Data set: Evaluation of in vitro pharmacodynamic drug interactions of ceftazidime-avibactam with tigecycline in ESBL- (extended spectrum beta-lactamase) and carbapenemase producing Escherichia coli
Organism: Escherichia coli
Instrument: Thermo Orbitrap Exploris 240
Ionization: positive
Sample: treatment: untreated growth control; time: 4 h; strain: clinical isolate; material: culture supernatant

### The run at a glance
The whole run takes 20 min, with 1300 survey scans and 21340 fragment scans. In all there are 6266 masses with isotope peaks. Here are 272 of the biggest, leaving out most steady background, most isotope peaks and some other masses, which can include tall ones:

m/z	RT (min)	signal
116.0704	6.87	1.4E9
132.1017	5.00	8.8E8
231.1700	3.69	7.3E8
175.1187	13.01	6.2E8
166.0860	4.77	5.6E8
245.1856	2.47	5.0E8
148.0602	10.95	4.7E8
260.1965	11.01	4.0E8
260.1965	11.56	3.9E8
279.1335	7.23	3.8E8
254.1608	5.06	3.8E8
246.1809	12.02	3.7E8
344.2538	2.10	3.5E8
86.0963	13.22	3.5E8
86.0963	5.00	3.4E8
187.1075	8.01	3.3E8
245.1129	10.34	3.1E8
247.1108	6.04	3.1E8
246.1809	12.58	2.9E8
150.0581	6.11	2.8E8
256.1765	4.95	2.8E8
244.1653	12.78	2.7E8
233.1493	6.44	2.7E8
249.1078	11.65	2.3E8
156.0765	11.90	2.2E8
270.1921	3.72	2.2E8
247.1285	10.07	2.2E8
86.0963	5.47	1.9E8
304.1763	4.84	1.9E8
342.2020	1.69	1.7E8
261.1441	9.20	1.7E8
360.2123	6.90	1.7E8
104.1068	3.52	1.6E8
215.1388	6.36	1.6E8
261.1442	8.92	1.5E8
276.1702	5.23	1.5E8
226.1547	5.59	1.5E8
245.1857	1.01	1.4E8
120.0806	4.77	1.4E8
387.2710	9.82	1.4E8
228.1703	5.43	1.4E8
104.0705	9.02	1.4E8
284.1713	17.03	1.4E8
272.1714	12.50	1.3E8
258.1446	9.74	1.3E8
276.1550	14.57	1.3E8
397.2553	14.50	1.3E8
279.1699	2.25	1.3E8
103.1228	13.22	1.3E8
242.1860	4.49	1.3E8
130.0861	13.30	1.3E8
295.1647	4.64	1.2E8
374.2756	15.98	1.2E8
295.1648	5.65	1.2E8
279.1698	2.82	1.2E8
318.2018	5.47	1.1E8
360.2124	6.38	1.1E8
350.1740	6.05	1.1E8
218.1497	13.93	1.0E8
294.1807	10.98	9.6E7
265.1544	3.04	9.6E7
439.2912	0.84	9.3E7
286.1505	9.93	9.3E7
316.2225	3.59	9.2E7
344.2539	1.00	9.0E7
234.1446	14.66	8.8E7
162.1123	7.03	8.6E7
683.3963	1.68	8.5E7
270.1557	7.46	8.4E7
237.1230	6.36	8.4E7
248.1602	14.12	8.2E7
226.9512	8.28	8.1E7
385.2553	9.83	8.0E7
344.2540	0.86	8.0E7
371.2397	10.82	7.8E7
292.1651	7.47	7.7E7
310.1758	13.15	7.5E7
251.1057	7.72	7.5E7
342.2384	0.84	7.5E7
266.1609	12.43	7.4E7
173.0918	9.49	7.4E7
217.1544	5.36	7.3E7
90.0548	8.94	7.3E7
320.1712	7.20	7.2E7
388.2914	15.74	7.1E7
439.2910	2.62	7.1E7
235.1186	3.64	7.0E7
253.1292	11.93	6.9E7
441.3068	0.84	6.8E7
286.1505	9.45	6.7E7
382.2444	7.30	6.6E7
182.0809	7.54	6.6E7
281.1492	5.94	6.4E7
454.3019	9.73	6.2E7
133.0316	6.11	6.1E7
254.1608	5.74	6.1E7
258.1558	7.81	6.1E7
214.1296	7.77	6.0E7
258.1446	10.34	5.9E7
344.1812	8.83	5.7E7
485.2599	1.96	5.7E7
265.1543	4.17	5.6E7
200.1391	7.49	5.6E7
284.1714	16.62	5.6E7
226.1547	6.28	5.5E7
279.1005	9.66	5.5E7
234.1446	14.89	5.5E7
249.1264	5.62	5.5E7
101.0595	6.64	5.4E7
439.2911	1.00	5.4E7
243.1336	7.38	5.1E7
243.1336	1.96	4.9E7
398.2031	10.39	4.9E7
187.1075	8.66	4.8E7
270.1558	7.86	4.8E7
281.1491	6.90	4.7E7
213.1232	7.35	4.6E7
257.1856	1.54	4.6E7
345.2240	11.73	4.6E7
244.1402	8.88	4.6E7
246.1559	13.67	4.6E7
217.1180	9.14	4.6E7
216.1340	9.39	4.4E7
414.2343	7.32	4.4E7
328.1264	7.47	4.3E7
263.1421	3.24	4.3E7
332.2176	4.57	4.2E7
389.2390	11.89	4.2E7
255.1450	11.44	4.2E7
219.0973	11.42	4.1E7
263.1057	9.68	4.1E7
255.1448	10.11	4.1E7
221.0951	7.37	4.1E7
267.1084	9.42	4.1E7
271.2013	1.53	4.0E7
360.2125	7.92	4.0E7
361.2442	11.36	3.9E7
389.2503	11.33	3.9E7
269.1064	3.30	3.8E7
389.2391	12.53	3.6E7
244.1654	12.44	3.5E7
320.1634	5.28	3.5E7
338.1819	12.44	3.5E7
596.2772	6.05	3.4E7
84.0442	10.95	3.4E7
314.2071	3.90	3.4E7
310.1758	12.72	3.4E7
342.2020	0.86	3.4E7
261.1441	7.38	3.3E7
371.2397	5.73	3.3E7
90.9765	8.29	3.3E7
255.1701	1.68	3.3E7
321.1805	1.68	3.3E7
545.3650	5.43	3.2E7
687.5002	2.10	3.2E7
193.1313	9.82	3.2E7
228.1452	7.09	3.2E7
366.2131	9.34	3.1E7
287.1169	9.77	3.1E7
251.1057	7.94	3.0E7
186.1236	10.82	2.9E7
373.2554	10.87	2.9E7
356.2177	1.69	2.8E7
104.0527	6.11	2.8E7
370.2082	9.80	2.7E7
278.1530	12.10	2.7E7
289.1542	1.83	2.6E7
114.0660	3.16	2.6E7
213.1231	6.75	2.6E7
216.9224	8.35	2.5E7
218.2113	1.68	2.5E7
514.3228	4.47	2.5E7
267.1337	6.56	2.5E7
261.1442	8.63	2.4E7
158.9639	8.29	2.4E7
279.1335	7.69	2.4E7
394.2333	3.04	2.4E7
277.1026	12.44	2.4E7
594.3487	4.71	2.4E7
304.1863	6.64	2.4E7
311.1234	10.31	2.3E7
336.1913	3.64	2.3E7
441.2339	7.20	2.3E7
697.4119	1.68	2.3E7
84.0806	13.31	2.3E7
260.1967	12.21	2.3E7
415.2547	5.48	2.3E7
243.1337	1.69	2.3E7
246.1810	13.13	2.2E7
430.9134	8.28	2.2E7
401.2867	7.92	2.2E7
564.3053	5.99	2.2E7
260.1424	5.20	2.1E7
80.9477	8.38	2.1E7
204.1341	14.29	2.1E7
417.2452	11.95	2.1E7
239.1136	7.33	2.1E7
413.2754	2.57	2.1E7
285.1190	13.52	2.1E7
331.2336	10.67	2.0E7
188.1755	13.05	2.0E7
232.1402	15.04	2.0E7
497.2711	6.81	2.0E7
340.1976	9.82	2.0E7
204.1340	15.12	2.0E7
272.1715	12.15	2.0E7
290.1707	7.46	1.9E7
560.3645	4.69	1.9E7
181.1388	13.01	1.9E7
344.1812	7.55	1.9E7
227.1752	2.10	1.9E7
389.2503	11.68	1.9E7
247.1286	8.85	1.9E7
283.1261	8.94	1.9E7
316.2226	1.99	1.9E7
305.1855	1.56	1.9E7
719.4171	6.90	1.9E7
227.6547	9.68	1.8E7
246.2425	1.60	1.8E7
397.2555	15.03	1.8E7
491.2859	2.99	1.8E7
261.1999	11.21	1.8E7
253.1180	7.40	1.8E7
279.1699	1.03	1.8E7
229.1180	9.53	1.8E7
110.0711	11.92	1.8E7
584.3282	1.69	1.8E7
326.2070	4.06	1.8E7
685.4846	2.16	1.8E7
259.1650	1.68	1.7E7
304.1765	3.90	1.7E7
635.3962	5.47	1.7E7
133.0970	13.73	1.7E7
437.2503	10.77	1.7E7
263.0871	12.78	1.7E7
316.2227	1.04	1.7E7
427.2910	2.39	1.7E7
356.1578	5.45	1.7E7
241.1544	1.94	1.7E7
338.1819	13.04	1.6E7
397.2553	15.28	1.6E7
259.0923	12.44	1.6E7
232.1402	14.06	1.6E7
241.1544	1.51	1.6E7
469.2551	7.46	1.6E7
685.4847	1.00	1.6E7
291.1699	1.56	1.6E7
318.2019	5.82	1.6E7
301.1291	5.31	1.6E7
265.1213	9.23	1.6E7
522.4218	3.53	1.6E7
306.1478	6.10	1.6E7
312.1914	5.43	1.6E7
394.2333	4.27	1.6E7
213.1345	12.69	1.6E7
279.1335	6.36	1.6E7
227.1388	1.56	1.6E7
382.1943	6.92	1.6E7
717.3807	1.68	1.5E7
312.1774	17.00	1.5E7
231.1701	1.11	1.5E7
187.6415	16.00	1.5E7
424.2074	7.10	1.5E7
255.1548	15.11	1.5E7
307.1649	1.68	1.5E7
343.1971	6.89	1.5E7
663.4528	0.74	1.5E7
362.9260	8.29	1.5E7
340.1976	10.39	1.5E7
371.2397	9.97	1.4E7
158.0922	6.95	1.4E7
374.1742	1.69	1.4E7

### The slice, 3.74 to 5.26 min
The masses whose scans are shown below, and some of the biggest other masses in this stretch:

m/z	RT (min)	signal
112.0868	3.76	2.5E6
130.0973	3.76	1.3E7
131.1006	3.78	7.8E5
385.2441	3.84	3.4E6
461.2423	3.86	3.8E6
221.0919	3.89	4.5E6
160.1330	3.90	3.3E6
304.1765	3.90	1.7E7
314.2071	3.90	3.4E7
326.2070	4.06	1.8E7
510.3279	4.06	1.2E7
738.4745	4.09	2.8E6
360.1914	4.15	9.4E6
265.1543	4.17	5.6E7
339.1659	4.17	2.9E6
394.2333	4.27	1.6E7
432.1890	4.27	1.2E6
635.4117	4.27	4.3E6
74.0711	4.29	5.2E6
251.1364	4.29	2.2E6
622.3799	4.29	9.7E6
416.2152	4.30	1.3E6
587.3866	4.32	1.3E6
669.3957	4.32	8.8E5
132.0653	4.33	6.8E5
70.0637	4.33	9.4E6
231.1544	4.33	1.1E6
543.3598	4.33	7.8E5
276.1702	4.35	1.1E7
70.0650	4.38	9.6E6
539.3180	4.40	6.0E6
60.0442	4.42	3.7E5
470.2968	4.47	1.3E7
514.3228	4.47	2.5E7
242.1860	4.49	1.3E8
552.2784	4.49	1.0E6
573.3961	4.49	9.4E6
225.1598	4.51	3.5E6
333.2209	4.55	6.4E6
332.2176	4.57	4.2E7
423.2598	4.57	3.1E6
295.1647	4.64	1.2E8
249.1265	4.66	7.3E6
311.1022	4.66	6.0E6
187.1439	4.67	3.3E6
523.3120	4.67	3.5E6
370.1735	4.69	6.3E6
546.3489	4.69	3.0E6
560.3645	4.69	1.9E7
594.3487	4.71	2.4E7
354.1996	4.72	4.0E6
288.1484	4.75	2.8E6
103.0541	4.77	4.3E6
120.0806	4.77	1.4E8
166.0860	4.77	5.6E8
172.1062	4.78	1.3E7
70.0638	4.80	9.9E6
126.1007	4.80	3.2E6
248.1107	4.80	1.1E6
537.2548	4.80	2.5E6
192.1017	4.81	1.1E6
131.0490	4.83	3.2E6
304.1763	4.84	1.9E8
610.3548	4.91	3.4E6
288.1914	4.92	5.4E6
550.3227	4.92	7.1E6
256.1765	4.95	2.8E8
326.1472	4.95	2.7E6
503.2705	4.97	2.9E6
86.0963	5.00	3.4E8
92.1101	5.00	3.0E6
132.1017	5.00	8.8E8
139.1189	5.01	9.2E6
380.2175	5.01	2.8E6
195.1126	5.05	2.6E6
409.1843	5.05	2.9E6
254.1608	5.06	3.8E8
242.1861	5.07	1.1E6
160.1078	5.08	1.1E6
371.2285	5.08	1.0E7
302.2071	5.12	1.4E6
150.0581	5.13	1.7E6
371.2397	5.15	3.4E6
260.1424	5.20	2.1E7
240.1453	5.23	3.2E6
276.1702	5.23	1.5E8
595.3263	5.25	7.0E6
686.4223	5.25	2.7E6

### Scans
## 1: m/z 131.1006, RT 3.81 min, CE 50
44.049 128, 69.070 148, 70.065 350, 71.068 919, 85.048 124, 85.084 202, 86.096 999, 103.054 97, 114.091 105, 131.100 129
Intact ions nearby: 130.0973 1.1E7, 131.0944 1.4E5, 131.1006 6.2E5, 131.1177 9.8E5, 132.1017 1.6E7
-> Ion formula C5H12N3O+; adduct and structure open. The selected precursor is its M+1 isotope peak. The spectrum may be mixed.

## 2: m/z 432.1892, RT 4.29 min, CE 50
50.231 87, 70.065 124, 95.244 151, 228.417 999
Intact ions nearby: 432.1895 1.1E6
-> Ion formula probably C20H31KN3O5+. Another ion of the same compound would help confirm this. Some main peaks are unassigned, so the spectrum may be mixed.

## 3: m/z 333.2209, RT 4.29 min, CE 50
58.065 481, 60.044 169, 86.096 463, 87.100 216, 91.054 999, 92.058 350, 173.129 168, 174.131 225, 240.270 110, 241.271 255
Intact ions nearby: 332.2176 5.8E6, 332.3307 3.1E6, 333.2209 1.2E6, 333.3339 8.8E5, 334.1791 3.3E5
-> Likely formula C15H29N3O5 ([M+H]+, ion C15H30N3O5+). The selected precursor is its M+1 isotope peak. Confidence 0.93.

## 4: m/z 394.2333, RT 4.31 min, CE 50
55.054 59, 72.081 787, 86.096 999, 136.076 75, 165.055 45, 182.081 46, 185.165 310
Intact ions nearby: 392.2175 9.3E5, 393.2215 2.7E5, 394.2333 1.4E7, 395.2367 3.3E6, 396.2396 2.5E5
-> Appears at about the same time as scan 2, and the two masses fit one molecule, C20H31N3O5, as [M+K]+ there and [M+H]+ here. [M+H]+ of C20H31N3O5; a weak lead is Leu-Val-Tyr, CC(C)CC(N)C(=O)NC(C(=O)NC(Cc1ccc(O)cc1)C(=O)O)C(C)C or something close to it. Confidence 0.53. Class: Polypeptides.
Fragment ions: 185.165 C10H21N2O+; 182.081 C9H12NO3+; 165.055 C9H9O3+; 136.076 C8H10NO+; 86.096 C5H12N+; 72.081 C4H10N+; 55.054 C4H7+
Possible structures for C20H31N3O5 [M+H]+ (probability): Leu-Val-Tyr, CC(C)CC(N)C(=O)NC(C(=O)NC(Cc1ccc(O)cc1)C(=O)O)C(C)C: 0.41; Ile-Val-Tyr, CCC(C)C(N)C(=O)NC(C(=O)NC(Cc1ccc(O)cc1)C(=O)O)C(C)C: 0.12; other: 0.47

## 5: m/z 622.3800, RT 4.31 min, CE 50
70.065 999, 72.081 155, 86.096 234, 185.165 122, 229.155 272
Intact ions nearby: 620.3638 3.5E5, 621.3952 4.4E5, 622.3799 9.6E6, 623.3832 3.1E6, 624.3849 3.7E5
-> By mass alone: 86.096 C5H12N+, 72.081 C4H10N+, 70.065 C4H8N+.

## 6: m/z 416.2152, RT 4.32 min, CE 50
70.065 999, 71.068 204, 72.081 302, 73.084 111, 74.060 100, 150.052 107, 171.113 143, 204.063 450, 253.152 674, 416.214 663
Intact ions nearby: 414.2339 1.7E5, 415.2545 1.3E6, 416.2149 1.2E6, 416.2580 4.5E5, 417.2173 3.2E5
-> Appears at about the same time as scan 4, and the two masses fit one molecule, C20H31N3O5, as [M+H]+ there and [M+Na]+ here. So this ion is probably C20H31N3NaO5+.
Fragment ions: 416.214 precursor; 253.152 C11H22N2NaO3+; 204.063 C9H11NNaO3+; 171.113 C8H15N2O2+; 150.052 C6H9NNaO2+; 74.060 C3H8NO+; 72.081 C4H10N+; 70.065 C4H8N+

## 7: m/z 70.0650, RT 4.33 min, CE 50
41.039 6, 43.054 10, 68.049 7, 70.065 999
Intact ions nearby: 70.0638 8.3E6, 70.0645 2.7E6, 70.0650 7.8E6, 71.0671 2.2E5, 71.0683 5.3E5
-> Ion formula C4H8N+; adduct and structure open. May be an in-source fragment. Confidence 0.99. The spectrum may be mixed.
Fragment ions: 70.065 precursor; 43.054 C3H7+ (loss of HCN); 41.039 C3H5+ (loss of CH3N)

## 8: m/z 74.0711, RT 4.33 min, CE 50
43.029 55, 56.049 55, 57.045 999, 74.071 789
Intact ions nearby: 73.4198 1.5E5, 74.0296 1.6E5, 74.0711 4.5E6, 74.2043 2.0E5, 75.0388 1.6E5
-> Likely formula C2H7N3 ([M+H]+, ion C2H8N3+). Confidence 0.99. Class: Organonitrogen compounds.
Fragment ions: 74.071 precursor; 57.045 C2H5N2+ (loss of NH3)

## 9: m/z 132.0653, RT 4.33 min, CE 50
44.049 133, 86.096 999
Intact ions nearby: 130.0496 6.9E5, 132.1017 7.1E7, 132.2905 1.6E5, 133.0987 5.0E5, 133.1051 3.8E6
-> Ion formula probably C5H10NO3+. Some main peaks are unassigned, so the spectrum may be mixed. The spectrum may be mixed.

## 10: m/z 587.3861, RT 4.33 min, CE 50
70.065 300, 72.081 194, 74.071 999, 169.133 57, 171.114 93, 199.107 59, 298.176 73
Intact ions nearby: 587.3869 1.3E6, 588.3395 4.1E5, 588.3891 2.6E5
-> By mass alone: 74.071 C2H8N3+, 72.081 C4H10N+, 70.065 C4H8N+.

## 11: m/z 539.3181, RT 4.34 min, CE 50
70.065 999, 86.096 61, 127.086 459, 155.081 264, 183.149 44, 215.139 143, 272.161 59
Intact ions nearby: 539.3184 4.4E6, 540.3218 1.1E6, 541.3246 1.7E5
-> [M+H]+ of C25H42N6O7; a weak lead is CCC(C)C(NC(=O)C1CCCN1C(=O)CN)C(=O)NCC(=O)N1CCCC1C(=O)NC(C(=O)O)C(C)C or something close to it. Confidence 0.52.
Fragment ions: 215.139 C10H19N2O3+; 183.149 C10H19N2O+; 155.081 C7H11N2O2+; 127.086 C6H11N2O+; 86.096 C5H12N+; 70.065 C4H8N+
Possible structures for C25H42N6O7 [M+H]+ (probability): CCC(C)C(NC(=O)C1CCCN1C(=O)CN)C(=O)NCC(=O)N1CCCC1C(=O)NC(C(=O)O)C(C)C: 0.24; CC(C)CC(NC(=O)C1CCCN1C(=O)CN)C(=O)NCC(=O)N1CCCC1C(=O)NC(C(=O)O)C(C)C (in silico): 0.05; other: 0.71

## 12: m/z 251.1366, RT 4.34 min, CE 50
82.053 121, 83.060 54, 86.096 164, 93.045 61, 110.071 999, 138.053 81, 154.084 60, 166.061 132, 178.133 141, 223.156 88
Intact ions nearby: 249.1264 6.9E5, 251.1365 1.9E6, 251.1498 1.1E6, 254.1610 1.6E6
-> Ion formula probably C11H20N2NaO3+. Another ion of the same compound would help confirm this.

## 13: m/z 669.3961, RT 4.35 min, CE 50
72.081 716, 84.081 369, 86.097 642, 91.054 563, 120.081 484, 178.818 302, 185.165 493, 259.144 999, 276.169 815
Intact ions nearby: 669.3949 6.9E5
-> Ion formula probably C35H53N6O7+. Confidence 0.61.
Fragment ions: 276.169 C13H20N6O+•; 259.144 C15H19N2O2+; 185.165 C10H21N2O+; 120.081 C8H10N+; 91.054 C7H7+; 86.097 C5H12N+; 84.081 C5H10N+; 72.081 C4H10N+

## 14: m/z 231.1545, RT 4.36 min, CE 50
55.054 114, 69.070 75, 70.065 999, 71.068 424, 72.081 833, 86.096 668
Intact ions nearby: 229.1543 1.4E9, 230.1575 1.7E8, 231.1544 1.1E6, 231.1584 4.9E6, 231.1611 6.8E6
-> By mass alone: 55.054 C4H7+. The spectrum may be mixed.

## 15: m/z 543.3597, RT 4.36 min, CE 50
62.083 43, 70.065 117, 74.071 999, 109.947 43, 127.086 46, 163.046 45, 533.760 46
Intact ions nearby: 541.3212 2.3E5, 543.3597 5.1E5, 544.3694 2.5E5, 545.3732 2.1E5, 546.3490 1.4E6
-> By mass alone: 74.071 C2H8N3+, 70.065 C4H8N+.

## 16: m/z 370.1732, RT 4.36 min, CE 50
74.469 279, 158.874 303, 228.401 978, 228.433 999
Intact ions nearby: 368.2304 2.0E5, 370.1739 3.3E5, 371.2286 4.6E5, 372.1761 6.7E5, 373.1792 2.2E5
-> Ion formula probably C15H29KN3O5+. Another ion of the same compound would help confirm this. Some main peaks are unassigned, so the spectrum may be mixed.

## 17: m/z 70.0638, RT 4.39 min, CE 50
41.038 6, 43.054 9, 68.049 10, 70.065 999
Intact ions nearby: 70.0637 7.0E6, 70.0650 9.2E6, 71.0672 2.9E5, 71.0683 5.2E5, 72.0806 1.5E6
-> Ion formula probably C4H8N+. Confidence 0.88.
Fragment ions: 70.065 precursor; 43.054 C3H7+ (loss of HCN); 41.038 C3H5+ (loss of CH3N)

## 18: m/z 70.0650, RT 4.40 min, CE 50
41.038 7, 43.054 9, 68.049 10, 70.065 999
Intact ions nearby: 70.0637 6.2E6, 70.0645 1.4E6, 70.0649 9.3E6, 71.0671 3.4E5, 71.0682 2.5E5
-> Ion formula C4H8N+; adduct and structure open. May be an in-source fragment. Confidence 0.99.
Fragment ions: 70.065 precursor; 43.054 C3H7+ (loss of HCN); 41.038 C3H5+ (loss of CH3N)

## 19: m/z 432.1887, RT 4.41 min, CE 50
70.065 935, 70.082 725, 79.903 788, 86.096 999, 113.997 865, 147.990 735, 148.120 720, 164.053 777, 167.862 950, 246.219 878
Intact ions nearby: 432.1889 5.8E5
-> Comes out with scan 4, and the two masses fit one molecule, C20H31N3O5, as [M+H]+ there and [M+K]+ here. That would make the ion C20H31KN3O5+.

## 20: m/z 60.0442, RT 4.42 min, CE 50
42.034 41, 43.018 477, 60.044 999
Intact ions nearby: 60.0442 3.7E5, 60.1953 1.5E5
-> Ion formula C2H6NO+; adduct and structure open. Confidence 1.00. Class: Carboximidic acids and derivatives.
Fragment ions: 60.044 precursor; 43.018 C2H3O+ (loss of NH3); 42.034 C2H4N+ (loss of H2O)

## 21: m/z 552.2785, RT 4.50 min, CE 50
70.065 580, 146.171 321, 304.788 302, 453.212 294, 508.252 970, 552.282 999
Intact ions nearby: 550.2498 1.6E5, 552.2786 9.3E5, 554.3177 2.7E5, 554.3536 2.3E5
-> Likely formula C24H43N5O7 ([M+K]+, ion C24H43KN5O7+). Confidence 0.92. Class: Polypeptides. Another ion of the same compound would help confirm this.
Fragment ions: 552.282 precursor; 508.252 C22H39KN5O6+ (loss of C2H4O); 70.065 C4H8N+

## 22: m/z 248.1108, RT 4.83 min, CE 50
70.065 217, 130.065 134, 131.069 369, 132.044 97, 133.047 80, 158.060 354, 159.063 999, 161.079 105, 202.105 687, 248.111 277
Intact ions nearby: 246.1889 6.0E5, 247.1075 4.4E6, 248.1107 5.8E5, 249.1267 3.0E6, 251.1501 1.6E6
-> Ion formula C13H15N2O3+; adduct and structure open. The selected precursor is its M+1 isotope peak.

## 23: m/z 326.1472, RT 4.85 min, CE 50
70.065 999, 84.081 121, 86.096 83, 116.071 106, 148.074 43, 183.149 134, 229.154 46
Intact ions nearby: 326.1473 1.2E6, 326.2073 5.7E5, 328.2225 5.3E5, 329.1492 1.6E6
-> Likely formula C13H25N3O4 ([M+K]+, ion C13H25KN3O4+). Another ion of the same compound would help confirm this. Confidence 0.92.
Fragment ions: 229.154 C11H21N2O3+ (loss of C2H4KNO); 183.149 C10H19N2O+; 116.071 C5H10NO2+; 86.096 C5H12N+; 84.081 C5H10N+; 70.065 C4H8N+

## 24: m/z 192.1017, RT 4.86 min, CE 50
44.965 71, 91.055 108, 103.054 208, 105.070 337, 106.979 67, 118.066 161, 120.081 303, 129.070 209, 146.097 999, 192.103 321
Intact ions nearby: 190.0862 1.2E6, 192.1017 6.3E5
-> [M+H-H2O]+ of C11H15NO3; probably 2-[(2-hydroxy-2-phenylethyl)amino]propanoic acid, CC(NCC(O)c1ccccc1)C(=O)O or a near isomer. Confidence 0.77.
Fragment ions: 192.103 precursor; 146.097 C10H12N+ (loss of CH2O2); 129.070 C10H9+ (loss of CH5NO2); 120.081 C8H10N+ (loss of C3H4O2); 118.066 C8H8N+ (loss of C3H6O2); 105.070 C8H9+ (loss of C3H5NO2); 103.054 C8H7+ (loss of C3H7NO2); 91.055 C7H7+
Possible structures (probability): 2-[(2-hydroxy-2-phenylethyl)amino]propanoic acid, CC(NCC(O)c1ccccc1)C(=O)O as [M+H-H2O]+: 0.44; 2-[[(E)-2-phenylethenyl]amino]propanoic acid, CC(NC=Cc1ccccc1)C(=O)O as [M+H]+: 0.08; 2-(1,3-dihydroisoindol-2-yl)propanoic acid, CC(C(=O)O)N1Cc2ccccc2C1 as [M+H]+: 0.04; other: 0.44

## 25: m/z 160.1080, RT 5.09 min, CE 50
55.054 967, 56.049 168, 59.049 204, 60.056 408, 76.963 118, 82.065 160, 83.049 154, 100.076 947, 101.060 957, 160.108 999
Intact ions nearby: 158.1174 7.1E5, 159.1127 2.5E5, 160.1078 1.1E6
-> Likely formula C6H13N3O2 ([M+H]+, ion C6H14N3O2+). Confidence 0.99.
Fragment ions: 160.108 precursor; 101.060 C5H9O2+ (loss of CH5N3); 100.076 C5H10NO+ (loss of CH4N2O); 83.049 C5H7O+ (loss of CH7N3O); 82.065 C5H8N+ (loss of CH6N2O2); 59.049 C3H7O+; 56.049 C3H6N+; 55.054 C4H7+
Possible structures for C6H13N3O2 [M+H]+ (probability): delta-guanidinovaleric acid, N=C(N)NCCCCC(=O)O: 0.31; other: 0.69

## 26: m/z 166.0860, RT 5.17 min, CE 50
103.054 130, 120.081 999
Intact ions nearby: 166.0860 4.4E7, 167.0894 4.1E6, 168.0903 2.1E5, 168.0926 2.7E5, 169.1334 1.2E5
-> Putatively Phenylalanine (C9H11NO2, [M+H]+): NC(Cc1ccccc1)C(=O)O. Class: Organic acids and derivatives > Carboxylic acids and derivatives.
Fragment ions: 120.081 C8H10N+ (loss of CH2O2); 103.054 C8H7+ (loss of CH5NO2)

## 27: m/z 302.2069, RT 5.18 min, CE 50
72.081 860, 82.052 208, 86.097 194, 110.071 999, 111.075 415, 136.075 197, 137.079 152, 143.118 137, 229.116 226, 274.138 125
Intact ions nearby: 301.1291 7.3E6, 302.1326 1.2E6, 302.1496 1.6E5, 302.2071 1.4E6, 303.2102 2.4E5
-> Likely formula C14H27N3O4 ([M+H]+, ion C14H28N3O4+). Confidence 0.99.
Fragment ions: 143.118 C7H15N2O+; 136.075 C8H10NO+; 110.071 C5H8N3+; 86.097 C5H12N+; 72.081 C4H10N+
Possible structures for C14H27N3O4 [M+H]+ (probability): Val-Ala-Ile, CCC(C)C(NC(=O)C(C)NC(=O)C(N)C(C)C)C(=O)O: 0.22; Val-Ala-Leu, CC(C)CC(NC(=O)C(C)NC(=O)C(N)C(C)C)C(=O)O: 0.11; other: 0.67

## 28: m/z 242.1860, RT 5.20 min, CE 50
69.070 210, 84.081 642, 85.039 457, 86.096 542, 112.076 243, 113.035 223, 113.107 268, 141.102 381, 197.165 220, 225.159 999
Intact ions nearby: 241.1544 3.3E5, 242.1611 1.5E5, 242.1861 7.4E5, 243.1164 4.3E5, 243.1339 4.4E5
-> Likely formula C12H23N3O2 ([M+H]+, ion C12H24N3O2+). Confidence 0.73.
Fragment ions: 225.159 C12H21N2O2+ (loss of NH3); 197.165 C11H21N2O+ (loss of CH3NO); 141.102 C7H13N2O+; 113.107 C6H13N2+; 113.035 C4H5N2O2+; 112.076 C6H10NO+; 86.096 C5H12N+; 85.039 C3H5N2O+; 84.081 C5H10N+; 69.070 C5H9+
Possible structures for C12H23N3O2 [M+H]+ (probability): 3-(4-aminobutyl)-6-(2-methylpropyl)piperazine-2,5-dione, CC(C)CC1NC(=O)C(CCCCN)NC1=O: 0.34; 3-(4-aminobutyl)-6-[(2S)-butan-2-yl]piperazine-2,5-dione, CCC(C)C1NC(=O)C(CCCCN)NC1=O (in silico): 0.12; other: 0.54

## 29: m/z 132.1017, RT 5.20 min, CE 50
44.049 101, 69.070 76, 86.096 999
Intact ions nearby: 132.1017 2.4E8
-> Formula C6H13NO2, ion [M+H]+. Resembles Leucine (CC(C)CC(N)C(=O)O) but not peak for peak; possibly an isomer. Alternative with the same formula: Norleucine (CCCCC(N)C(=O)O).
Fragment ions: 86.096 C5H12N+ (loss of CH2O2); 69.070 C5H9+ (loss of CH5NO2); 44.049 C2H6N+ (loss of C4H8O2)

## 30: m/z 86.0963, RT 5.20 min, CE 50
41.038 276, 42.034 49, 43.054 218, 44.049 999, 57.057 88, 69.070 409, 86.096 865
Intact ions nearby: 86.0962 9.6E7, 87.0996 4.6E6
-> Elutes with scan 29, which has this ion among its fragments, so it may be a piece broken off in the ion source. From this scan alone: Ion formula C5H12N+; adduct and structure open. May be an in-source fragment. Confidence 1.00.
Fragment ions: 86.096 precursor; 69.070 C5H9+ (loss of NH3); 44.049 C2H6N+ (loss of C3H6); 43.054 C3H7+ (loss of C2H5N); 42.034 C2H4N+ (loss of C3H8); 41.038 C3H5+ (loss of C2H7N)

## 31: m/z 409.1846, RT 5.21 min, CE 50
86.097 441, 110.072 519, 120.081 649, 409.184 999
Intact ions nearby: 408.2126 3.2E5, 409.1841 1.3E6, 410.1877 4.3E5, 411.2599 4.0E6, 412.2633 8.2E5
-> Likely formula C17H30N4O5 ([M+K]+, ion C17H30KN4O5+). Another ion of the same compound would help confirm this. Confidence 0.92.
Fragment ions: 409.184 precursor; 120.081 C8H10N+; 110.072 C5H8N3+; 86.097 C5H12N+

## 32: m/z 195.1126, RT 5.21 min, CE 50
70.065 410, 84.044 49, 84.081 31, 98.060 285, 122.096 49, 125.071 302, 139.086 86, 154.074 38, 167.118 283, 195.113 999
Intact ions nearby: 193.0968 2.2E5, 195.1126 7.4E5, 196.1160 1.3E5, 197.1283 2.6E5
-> Ion formula C10H15N2O2+; adduct and structure open. Confidence 1.00. Class: Carboxylic acids and derivatives.
Fragment ions: 195.113 precursor; 167.118 C9H15N2O+ (loss of CO); 139.086 C7H11N2O+ (loss of C3H4O); 125.071 C6H9N2O+ (loss of C4H6O); 122.096 C8H12N+ (loss of C2H3NO2); 98.060 C5H8NO+ (loss of C5H7NO); 84.081 C5H10N+; 84.044 C4H6NO+; 70.065 C4H8N+

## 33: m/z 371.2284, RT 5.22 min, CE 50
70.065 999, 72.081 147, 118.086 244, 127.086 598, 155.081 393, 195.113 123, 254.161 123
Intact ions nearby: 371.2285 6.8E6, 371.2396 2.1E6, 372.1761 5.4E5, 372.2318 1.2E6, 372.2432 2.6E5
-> Elutes with scan 31, and the two masses fit one molecule, C17H30N4O5, as [M+K]+ there and [M+H]+ here. That would make the ion C17H31N4O5+.
Fragment ions: 254.161 C13H22N2O3+•; 195.113 C10H15N2O2+; 155.081 C7H11N2O2+; 127.086 C6H11N2O+; 118.086 C5H12NO2+; 72.081 C4H10N+; 70.065 C4H8N+
Possible structures for C17H30N4O5 [M+H]+ (probability): CC(C)C(NC(=O)C(NC(=O)C1CCCN1C(=O)CN)C(C)C)C(=O)O (in silico): 0.22; other: 0.78

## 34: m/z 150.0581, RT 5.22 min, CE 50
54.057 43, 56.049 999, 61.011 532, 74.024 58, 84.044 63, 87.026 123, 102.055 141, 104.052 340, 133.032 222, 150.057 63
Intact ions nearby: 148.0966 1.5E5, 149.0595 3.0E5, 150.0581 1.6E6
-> Level 2: Methionine | C5H11NO2S | [M+H]+ | CSCCC(N)C(=O)O.
Fragment ions: 150.057 precursor; 133.032 C5H9O2S+ (loss of NH3); 104.052 C4H10NS+ (loss of CH2O2); 102.055 C4H8NO2+ (loss of CH4S); 87.026 C4H7S+ (loss of CH5NO2); 84.044 C4H6NO+; 74.024 C2H4NO2+ (loss of C3H8S); 61.011 C2H5S+ (loss of C3H7NO2); 56.049 C3H6N+ (loss of C2H6O2S)

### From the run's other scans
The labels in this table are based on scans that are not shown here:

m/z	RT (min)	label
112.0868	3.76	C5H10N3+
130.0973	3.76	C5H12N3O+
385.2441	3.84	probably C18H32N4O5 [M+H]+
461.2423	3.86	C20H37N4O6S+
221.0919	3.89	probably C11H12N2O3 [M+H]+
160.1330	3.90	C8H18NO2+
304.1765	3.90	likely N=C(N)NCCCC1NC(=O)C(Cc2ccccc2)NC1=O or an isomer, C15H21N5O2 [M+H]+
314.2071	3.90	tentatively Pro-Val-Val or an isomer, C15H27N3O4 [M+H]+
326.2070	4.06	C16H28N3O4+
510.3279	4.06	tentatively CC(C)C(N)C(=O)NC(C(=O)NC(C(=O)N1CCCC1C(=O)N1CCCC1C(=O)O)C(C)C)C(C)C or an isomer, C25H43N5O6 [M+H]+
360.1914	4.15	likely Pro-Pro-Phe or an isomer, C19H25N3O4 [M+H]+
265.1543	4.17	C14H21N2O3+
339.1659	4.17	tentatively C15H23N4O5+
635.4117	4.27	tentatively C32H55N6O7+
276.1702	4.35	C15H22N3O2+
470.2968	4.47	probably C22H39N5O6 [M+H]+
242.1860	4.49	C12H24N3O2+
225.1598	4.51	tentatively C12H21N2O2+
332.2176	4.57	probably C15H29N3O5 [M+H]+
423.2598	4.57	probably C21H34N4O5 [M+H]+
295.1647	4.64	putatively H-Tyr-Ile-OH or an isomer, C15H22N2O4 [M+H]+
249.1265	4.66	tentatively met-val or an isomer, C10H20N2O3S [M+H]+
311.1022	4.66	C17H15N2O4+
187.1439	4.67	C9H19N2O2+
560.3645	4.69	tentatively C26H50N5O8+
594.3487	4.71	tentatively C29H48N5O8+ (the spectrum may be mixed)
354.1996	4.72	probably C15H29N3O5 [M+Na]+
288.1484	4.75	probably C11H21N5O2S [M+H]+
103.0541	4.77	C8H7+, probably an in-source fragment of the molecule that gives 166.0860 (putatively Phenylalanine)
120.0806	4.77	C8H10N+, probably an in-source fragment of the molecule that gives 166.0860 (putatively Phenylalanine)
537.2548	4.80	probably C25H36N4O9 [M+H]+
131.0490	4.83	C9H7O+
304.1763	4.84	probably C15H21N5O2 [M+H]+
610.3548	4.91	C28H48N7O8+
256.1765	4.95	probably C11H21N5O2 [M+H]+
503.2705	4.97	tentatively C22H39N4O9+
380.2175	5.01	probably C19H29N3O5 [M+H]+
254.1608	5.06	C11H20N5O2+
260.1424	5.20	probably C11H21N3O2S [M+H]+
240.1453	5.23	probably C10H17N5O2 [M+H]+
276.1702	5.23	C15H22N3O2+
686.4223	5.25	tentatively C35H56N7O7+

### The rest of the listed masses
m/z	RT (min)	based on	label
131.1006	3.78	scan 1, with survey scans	probably an isotope peak of 130.0973
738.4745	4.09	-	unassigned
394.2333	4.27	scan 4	tentatively Leu-Val-Tyr or an isomer, C20H31N3O5 [M+H]+
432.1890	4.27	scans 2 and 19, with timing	probably [M+K]+ of the molecule that gives 394.2333 (tentatively Leu-Val-Tyr or an isomer)
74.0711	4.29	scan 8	probably C2H7N3 [M+H]+
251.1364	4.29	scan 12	tentatively C11H20N2NaO3+
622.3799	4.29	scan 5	unassigned
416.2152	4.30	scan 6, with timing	probably [M+Na]+ of the molecule that gives 394.2333 (tentatively Leu-Val-Tyr or an isomer)
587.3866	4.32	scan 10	unassigned
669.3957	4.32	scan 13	tentatively C35H53N6O7+
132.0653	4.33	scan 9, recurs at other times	tentatively C5H10NO3+ (the spectrum may be mixed) (perhaps background, or a peak's tail)
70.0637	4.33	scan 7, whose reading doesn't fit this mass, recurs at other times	unassigned (perhaps background, or a peak's tail)
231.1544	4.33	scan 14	unassigned
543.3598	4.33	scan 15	unassigned
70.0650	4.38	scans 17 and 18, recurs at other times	tentatively C4H8N+ (perhaps background, or a peak's tail)
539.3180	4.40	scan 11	tentatively CCC(C)C(NC(=O)C1CCCN1C(=O)CN)C(=O)NCC(=O)N1CCCC1C(=O)NC(C(=O)O)C(C)C or an isomer, C25H42N6O7 [M+H]+
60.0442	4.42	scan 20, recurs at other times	C2H6NO+ (perhaps background, or a peak's tail)
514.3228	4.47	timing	probably [M+H]+ of the molecule that gives 552.2784 (C24H43N5O7)
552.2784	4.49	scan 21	probably C24H43N5O7 [M+K]+
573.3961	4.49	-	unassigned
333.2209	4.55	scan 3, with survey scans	probably an isotope peak of 332.2176
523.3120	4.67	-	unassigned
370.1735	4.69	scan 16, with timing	probably [M+K]+ of the molecule that gives 354.1996 (C15H29N3O5)
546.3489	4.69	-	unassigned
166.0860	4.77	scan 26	putatively Phenylalanine, C9H11NO2 [M+H]+
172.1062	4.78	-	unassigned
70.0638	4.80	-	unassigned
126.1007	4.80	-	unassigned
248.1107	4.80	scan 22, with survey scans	probably an isotope peak of 247.1074
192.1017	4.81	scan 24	likely 2-[(2-hydroxy-2-phenylethyl)amino]propanoic acid or an isomer, C11H15NO3 [M+H-H2O]+
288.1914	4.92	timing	probably [M+H]+ of the molecule that gives 326.1472 (C13H25N3O4)
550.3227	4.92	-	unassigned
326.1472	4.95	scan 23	probably C13H25N3O4 [M+K]+
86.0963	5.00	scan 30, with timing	C5H12N+, probably an in-source fragment of the molecule that gives 132.1017 (tentatively Leucine or an isomer)
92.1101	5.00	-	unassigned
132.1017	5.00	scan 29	tentatively Leucine or an isomer, C6H13NO2 [M+H]+
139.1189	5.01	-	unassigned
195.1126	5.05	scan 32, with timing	C10H15N2O2+, probably an in-source fragment of the molecule that gives 371.2285 (C17H30N4O5)
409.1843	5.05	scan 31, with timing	probably [M+K]+ of the molecule that gives 371.2285 (C17H30N4O5)
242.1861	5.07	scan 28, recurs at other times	probably C12H23N3O2 [M+H]+ (perhaps background, or a peak's tail)
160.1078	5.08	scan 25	probably C6H13N3O2 [M+H]+
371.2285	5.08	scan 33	probably C17H30N4O5 [M+H]+
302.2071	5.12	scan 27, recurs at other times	probably C14H27N3O4 [M+H]+ (perhaps background, or a peak's tail)
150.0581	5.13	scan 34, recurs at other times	putatively Methionine, C5H11NO2S [M+H]+ (perhaps background, or a peak's tail)
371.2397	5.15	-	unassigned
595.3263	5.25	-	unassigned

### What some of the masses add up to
- At 4.27 min, 3 masses probably come from one molecule, tentatively Leu-Val-Tyr or an isomer (C20H31N3O5): 394.2333 [M+H]+, 416.2152 [M+Na]+ and 432.1890 [M+K]+.
- At 4.49 min, 2 masses probably come from one molecule, C24H43N5O7: 552.2784 [M+K]+ and 514.3228 [M+H]+.
- At 4.72 min, 2 masses probably come from one molecule, C15H29N3O5: 354.1996 [M+Na]+ and 370.1735 [M+K]+.
- At 4.77 min, 3 masses probably come from one molecule, putatively Phenylalanine (C9H11NO2): 166.0860 [M+H]+, 103.0541 fragment and 120.0806 fragment.
- At 4.95 min, 2 masses probably come from one molecule, C13H25N3O4: 326.1472 [M+K]+ and 288.1914 [M+H]+.
- At 5.00 min, 2 masses probably come from one molecule, tentatively Leucine or an isomer (C6H13NO2): 132.1017 [M+H]+ and 86.0963 fragment.
- At 5.08 min, 3 masses probably come from one molecule, C17H30N4O5: 371.2285 [M+H]+, 409.1843 [M+K]+ and 195.1126 fragment.